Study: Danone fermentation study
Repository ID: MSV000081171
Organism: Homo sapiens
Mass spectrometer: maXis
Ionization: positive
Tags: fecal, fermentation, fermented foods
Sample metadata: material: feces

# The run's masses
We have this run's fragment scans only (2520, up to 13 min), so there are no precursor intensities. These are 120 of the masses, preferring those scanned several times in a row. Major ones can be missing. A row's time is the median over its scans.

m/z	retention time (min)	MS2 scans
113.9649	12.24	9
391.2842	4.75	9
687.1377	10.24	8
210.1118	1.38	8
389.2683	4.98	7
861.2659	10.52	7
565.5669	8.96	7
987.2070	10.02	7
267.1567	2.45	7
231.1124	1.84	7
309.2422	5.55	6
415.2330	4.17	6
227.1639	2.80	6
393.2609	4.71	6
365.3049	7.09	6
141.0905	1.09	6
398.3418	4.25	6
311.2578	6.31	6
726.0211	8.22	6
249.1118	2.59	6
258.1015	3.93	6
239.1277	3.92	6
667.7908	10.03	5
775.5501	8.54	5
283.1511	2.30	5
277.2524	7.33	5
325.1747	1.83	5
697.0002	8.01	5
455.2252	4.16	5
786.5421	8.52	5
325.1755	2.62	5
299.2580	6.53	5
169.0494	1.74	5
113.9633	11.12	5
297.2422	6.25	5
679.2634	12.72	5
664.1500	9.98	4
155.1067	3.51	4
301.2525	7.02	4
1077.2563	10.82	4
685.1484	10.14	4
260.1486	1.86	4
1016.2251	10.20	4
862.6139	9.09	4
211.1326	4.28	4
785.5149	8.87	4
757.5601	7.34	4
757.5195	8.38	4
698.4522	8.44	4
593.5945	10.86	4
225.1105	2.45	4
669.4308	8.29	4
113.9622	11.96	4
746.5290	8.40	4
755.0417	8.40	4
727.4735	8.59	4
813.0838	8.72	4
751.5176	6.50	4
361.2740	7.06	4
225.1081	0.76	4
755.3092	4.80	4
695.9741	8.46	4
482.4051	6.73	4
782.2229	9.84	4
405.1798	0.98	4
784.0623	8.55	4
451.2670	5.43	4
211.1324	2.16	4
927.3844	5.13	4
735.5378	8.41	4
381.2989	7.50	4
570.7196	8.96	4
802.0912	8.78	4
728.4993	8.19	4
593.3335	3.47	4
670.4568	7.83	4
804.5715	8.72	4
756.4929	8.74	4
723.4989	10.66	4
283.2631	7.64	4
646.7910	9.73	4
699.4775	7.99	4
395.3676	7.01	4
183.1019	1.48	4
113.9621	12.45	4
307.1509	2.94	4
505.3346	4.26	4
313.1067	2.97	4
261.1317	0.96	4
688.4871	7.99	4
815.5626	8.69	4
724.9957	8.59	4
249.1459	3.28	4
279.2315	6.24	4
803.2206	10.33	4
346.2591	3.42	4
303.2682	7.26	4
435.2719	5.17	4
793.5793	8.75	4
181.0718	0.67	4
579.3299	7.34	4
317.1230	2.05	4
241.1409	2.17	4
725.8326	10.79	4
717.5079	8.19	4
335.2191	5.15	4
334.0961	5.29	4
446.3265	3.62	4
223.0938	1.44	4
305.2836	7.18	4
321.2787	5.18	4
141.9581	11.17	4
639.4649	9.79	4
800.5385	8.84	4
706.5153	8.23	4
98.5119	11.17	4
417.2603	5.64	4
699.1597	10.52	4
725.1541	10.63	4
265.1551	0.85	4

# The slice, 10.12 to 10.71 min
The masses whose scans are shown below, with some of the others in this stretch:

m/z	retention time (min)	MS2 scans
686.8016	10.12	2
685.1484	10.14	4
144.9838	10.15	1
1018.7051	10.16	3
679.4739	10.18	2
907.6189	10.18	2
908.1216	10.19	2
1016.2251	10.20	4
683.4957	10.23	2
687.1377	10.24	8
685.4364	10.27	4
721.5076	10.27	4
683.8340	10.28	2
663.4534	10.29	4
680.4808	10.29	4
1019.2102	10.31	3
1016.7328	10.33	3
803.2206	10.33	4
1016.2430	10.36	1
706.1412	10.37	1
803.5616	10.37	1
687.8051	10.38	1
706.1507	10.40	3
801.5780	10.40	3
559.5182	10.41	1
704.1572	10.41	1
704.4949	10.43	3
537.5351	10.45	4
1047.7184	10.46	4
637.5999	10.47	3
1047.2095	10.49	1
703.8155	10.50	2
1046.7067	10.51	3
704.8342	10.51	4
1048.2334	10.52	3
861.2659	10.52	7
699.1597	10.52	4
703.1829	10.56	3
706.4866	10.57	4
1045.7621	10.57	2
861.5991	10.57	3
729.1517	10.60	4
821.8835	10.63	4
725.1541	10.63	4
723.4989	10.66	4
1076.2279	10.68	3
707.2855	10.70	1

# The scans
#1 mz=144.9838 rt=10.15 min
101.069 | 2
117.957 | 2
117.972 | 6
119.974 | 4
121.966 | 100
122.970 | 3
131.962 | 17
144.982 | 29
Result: Ion formula probably C5H2N2NaS+. This scan alone may not settle the call. Some main peaks are unassigned, so the spectrum may be mixed.

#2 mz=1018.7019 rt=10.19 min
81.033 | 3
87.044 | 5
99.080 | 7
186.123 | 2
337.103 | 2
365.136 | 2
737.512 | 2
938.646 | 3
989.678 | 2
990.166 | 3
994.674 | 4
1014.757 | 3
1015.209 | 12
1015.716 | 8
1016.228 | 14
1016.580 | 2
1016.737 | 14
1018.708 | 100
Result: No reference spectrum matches. No confident formula. By mass alone: 99.080 C6H11O+, 87.044 C4H7O2+.

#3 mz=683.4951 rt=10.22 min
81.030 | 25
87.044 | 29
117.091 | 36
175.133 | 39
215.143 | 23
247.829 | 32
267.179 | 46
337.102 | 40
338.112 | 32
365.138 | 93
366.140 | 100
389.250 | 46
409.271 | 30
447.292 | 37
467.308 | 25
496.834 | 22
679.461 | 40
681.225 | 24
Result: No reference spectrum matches. No confident formula. By mass alone: 117.091 C6H13O2+, 87.044 C4H7O2+.

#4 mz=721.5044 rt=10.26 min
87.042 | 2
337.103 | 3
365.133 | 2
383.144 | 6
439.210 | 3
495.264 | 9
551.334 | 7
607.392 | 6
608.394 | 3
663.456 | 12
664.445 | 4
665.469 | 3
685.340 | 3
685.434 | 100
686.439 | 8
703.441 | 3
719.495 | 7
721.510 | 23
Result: Ion formula probably C44H70N2O4P+. Another ion of the same compound would help confirm this. Some main peaks are unassigned, so the spectrum may be mixed.

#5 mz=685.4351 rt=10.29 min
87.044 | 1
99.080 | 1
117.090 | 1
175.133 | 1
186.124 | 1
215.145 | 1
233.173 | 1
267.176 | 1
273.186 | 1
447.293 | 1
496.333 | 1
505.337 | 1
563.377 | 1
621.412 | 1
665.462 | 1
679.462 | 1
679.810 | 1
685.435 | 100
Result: Ion formula probably C42H63NaO4P+. Another ion of the same compound would help confirm this.

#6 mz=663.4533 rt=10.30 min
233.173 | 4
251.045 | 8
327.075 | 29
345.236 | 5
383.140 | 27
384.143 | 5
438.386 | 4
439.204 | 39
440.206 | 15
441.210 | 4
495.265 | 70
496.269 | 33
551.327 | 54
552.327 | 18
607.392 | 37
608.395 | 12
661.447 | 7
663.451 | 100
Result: Putatively Tris(2,4-di-tert-butylphenyl)phosphate (C42H63O4P, [M+H]+): CC(C)(C)c1cc(C(C)(C)C)ccc1OP(=O)(Oc1ccc(C(C)(C)C)cc1C(C)(C)C)Oc1ccc(C(C)(C)C)cc1C(C)(C)C.
Peak assignments:
- m/z 663.451 C42H64O4P+ (precursor)
- m/z 607.392 C38H56O4P+ (loss of C4H8)
- m/z 551.327 C34H48O4P+
- m/z 495.265 C30H40O4P+
- m/z 439.204 C26H32O4P+
- m/z 383.140 C22H24O4P+

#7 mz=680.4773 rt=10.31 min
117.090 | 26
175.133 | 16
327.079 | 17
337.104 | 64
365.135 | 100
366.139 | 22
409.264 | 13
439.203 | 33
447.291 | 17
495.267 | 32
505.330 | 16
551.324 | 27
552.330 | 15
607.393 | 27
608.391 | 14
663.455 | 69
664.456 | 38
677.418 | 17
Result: Elutes with scan 6, and together they fit one molecule, C42H63O4P, as [M+H]+ there and [M+NH4]+ here. The ion is then C42H67NO4P+.

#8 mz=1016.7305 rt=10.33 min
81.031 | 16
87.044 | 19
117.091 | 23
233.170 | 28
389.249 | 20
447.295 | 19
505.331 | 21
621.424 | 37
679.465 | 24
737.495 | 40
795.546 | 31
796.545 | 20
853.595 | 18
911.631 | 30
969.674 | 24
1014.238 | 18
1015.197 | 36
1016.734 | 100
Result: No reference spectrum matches. No confident formula. By mass alone: 117.091 C6H13O2+, 87.044 C4H7O2+.

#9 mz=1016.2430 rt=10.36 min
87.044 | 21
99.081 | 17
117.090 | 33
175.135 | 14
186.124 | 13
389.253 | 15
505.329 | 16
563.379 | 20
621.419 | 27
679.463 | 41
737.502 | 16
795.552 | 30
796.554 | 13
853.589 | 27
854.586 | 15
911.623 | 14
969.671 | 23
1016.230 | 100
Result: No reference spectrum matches. No confident formula. By mass alone: 99.081 C6H11O+, 87.044 C4H7O2+.

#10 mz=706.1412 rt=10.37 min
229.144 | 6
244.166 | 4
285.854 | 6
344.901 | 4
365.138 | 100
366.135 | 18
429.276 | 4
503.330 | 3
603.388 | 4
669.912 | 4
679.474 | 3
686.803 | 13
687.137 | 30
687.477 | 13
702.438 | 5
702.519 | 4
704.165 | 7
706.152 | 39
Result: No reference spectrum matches. Candidate ion formulas, none certain: C32H37BrF3KNO6+, score 1.00. Top candidate: [M+K]+ of C32H37BrF3NO6. Assuming C32H37BrF3KNO6+: peaks explained: 366.135 C18H21FNO6+, 285.854 C3BrF2KNO5+.

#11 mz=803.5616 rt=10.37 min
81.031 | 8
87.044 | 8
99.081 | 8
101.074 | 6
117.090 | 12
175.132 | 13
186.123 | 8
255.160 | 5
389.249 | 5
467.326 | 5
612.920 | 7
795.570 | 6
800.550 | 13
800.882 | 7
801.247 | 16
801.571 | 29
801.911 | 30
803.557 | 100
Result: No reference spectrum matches. No confident formula. By mass alone: 99.081 C6H11O+, 87.044 C4H7O2+.

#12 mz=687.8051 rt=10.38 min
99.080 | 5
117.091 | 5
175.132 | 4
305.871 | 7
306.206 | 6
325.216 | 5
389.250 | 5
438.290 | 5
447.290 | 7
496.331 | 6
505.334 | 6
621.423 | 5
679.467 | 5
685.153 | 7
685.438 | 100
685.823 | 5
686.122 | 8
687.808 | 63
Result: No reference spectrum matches. No confident formula. By mass alone: 117.091 C6H13O2+, 99.080 C6H11O+.

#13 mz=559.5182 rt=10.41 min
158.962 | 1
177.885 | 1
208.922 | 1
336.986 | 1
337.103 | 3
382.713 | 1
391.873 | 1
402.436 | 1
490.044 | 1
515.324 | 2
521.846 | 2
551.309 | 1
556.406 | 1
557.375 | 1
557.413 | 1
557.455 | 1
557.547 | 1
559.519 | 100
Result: Ion formula C34H68N2NaO2+; adduct and structure open. Another ion of the same compound would help confirm this.

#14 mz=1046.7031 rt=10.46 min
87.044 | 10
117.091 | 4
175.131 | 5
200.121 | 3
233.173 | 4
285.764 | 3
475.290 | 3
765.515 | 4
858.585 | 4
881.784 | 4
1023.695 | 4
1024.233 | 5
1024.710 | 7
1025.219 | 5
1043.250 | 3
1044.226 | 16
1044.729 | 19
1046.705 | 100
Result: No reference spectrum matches. No confident formula. By mass alone: 117.091 C6H13O2+, 87.044 C4H7O2+.

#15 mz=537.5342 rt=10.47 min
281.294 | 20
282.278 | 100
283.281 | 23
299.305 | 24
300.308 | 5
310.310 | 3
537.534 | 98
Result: Tentatively N-[2-(hexadecanoylamino)ethyl]hexadecanamide, CCCCCCCCCCCCCCCC(=O)NCCNC(=O)CCCCCCCCCCCCCCC or a related isomer (C34H68N2O2, [M+H]+). Estimated probability 0.68.
Peak assignments:
- m/z 537.534 C34H69N2O2+ (precursor)
- m/z 299.305 C18H39N2O+
- m/z 282.278 C18H36NO+
- m/z 281.294 C18H37N2+

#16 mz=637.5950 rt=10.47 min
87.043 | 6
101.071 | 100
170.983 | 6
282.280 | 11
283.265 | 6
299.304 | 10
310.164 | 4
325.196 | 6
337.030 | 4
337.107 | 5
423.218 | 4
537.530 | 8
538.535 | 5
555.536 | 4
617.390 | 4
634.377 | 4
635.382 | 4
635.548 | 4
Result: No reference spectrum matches. No confident formula. By mass alone: 101.071 C4H9N2O+, 87.043 C4H7O2+.

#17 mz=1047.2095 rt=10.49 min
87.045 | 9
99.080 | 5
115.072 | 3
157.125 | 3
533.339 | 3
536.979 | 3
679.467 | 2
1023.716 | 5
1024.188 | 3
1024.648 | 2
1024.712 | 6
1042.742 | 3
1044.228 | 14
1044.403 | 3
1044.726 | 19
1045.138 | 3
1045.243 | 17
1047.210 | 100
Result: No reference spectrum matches. No confident formula. By mass alone: 99.080 C6H11O+, 87.045 C4H7O2+.

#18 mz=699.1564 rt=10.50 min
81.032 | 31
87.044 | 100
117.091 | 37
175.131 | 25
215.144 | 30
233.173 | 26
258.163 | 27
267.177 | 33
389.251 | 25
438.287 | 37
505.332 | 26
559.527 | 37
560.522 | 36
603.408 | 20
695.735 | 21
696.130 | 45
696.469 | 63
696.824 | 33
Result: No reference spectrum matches. No confident formula. By mass alone: 117.091 C6H13O2+, 87.044 C4H7O2+.

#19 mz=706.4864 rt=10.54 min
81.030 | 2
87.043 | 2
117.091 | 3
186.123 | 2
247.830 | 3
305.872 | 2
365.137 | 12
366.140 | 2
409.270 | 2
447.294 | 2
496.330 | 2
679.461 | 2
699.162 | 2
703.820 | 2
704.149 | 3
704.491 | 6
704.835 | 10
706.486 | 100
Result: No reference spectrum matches. No confident formula.

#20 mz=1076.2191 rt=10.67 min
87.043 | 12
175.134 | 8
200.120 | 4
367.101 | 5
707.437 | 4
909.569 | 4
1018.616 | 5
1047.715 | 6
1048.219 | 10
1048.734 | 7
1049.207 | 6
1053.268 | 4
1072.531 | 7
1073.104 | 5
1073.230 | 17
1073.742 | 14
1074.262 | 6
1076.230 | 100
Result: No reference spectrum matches. No confident formula. Precursor loses HCN to 1049.207. By mass alone: 87.043 C4H7O2+.

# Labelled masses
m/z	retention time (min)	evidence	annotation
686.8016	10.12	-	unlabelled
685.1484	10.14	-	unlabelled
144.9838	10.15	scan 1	tentatively C5H2N2NaS+ (the spectrum may be mixed)
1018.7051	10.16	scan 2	unlabelled
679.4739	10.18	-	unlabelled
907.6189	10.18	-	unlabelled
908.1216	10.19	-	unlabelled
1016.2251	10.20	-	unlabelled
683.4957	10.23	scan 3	unlabelled
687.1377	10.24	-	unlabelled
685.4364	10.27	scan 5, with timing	probably [M+Na]+ of the molecule that gives 663.4534 (putatively Tris(2,4-di-tert-butylphenyl)phosphate), usually a lab contaminant
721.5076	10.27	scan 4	tentatively C44H70N2O4P+ (the spectrum may be mixed)
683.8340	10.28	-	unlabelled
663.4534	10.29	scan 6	putatively Tris(2,4-di-tert-butylphenyl)phosphate, C42H63O4P [M+H]+, usually a lab contaminant
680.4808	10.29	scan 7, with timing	probably [M+NH4]+ of the molecule that gives 663.4534 (putatively Tris(2,4-di-tert-butylphenyl)phosphate), usually a lab contaminant
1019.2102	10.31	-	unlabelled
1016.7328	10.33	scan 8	unlabelled
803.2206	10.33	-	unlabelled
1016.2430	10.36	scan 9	unlabelled
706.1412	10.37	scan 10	unlabelled
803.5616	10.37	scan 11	unlabelled
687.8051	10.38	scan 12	unlabelled
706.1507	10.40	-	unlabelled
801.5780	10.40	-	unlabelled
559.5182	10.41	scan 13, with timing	probably [M+Na]+ of the molecule that gives 537.5351 (tentatively N-[2-(hexadecanoylamino)ethyl]hexadecanamide or an isomer), usually a lab contaminant
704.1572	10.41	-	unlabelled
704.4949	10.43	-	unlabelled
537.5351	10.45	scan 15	tentatively N-[2-(hexadecanoylamino)ethyl]hexadecanamide or an isomer, C34H68N2O2 [M+H]+, usually a lab contaminant
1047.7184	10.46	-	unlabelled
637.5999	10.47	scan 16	unlabelled
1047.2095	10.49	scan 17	unlabelled
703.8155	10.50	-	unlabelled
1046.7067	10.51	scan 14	unlabelled
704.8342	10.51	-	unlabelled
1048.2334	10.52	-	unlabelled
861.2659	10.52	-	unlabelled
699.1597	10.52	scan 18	unlabelled
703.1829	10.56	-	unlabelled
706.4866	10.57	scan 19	unlabelled
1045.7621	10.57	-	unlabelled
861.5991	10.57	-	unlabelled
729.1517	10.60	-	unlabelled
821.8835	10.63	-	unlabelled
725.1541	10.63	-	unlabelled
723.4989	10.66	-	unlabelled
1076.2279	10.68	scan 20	unlabelled
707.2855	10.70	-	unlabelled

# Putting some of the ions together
- At 10.29 min, 3 masses probably come from one molecule, putatively Tris(2,4-di-tert-butylphenyl)phosphate (C42H63O4P), usually a lab contaminant: 663.4534 [M+H]+, 685.4364 [M+Na]+ and 680.4808 [M+NH4]+.
- At 10.45 min, 2 masses probably come from one molecule, tentatively N-[2-(hexadecanoylamino)ethyl]hexadecanamide or an isomer (C34H68N2O2), usually a lab contaminant: 537.5351 [M+H]+ and 559.5182 [M+Na]+.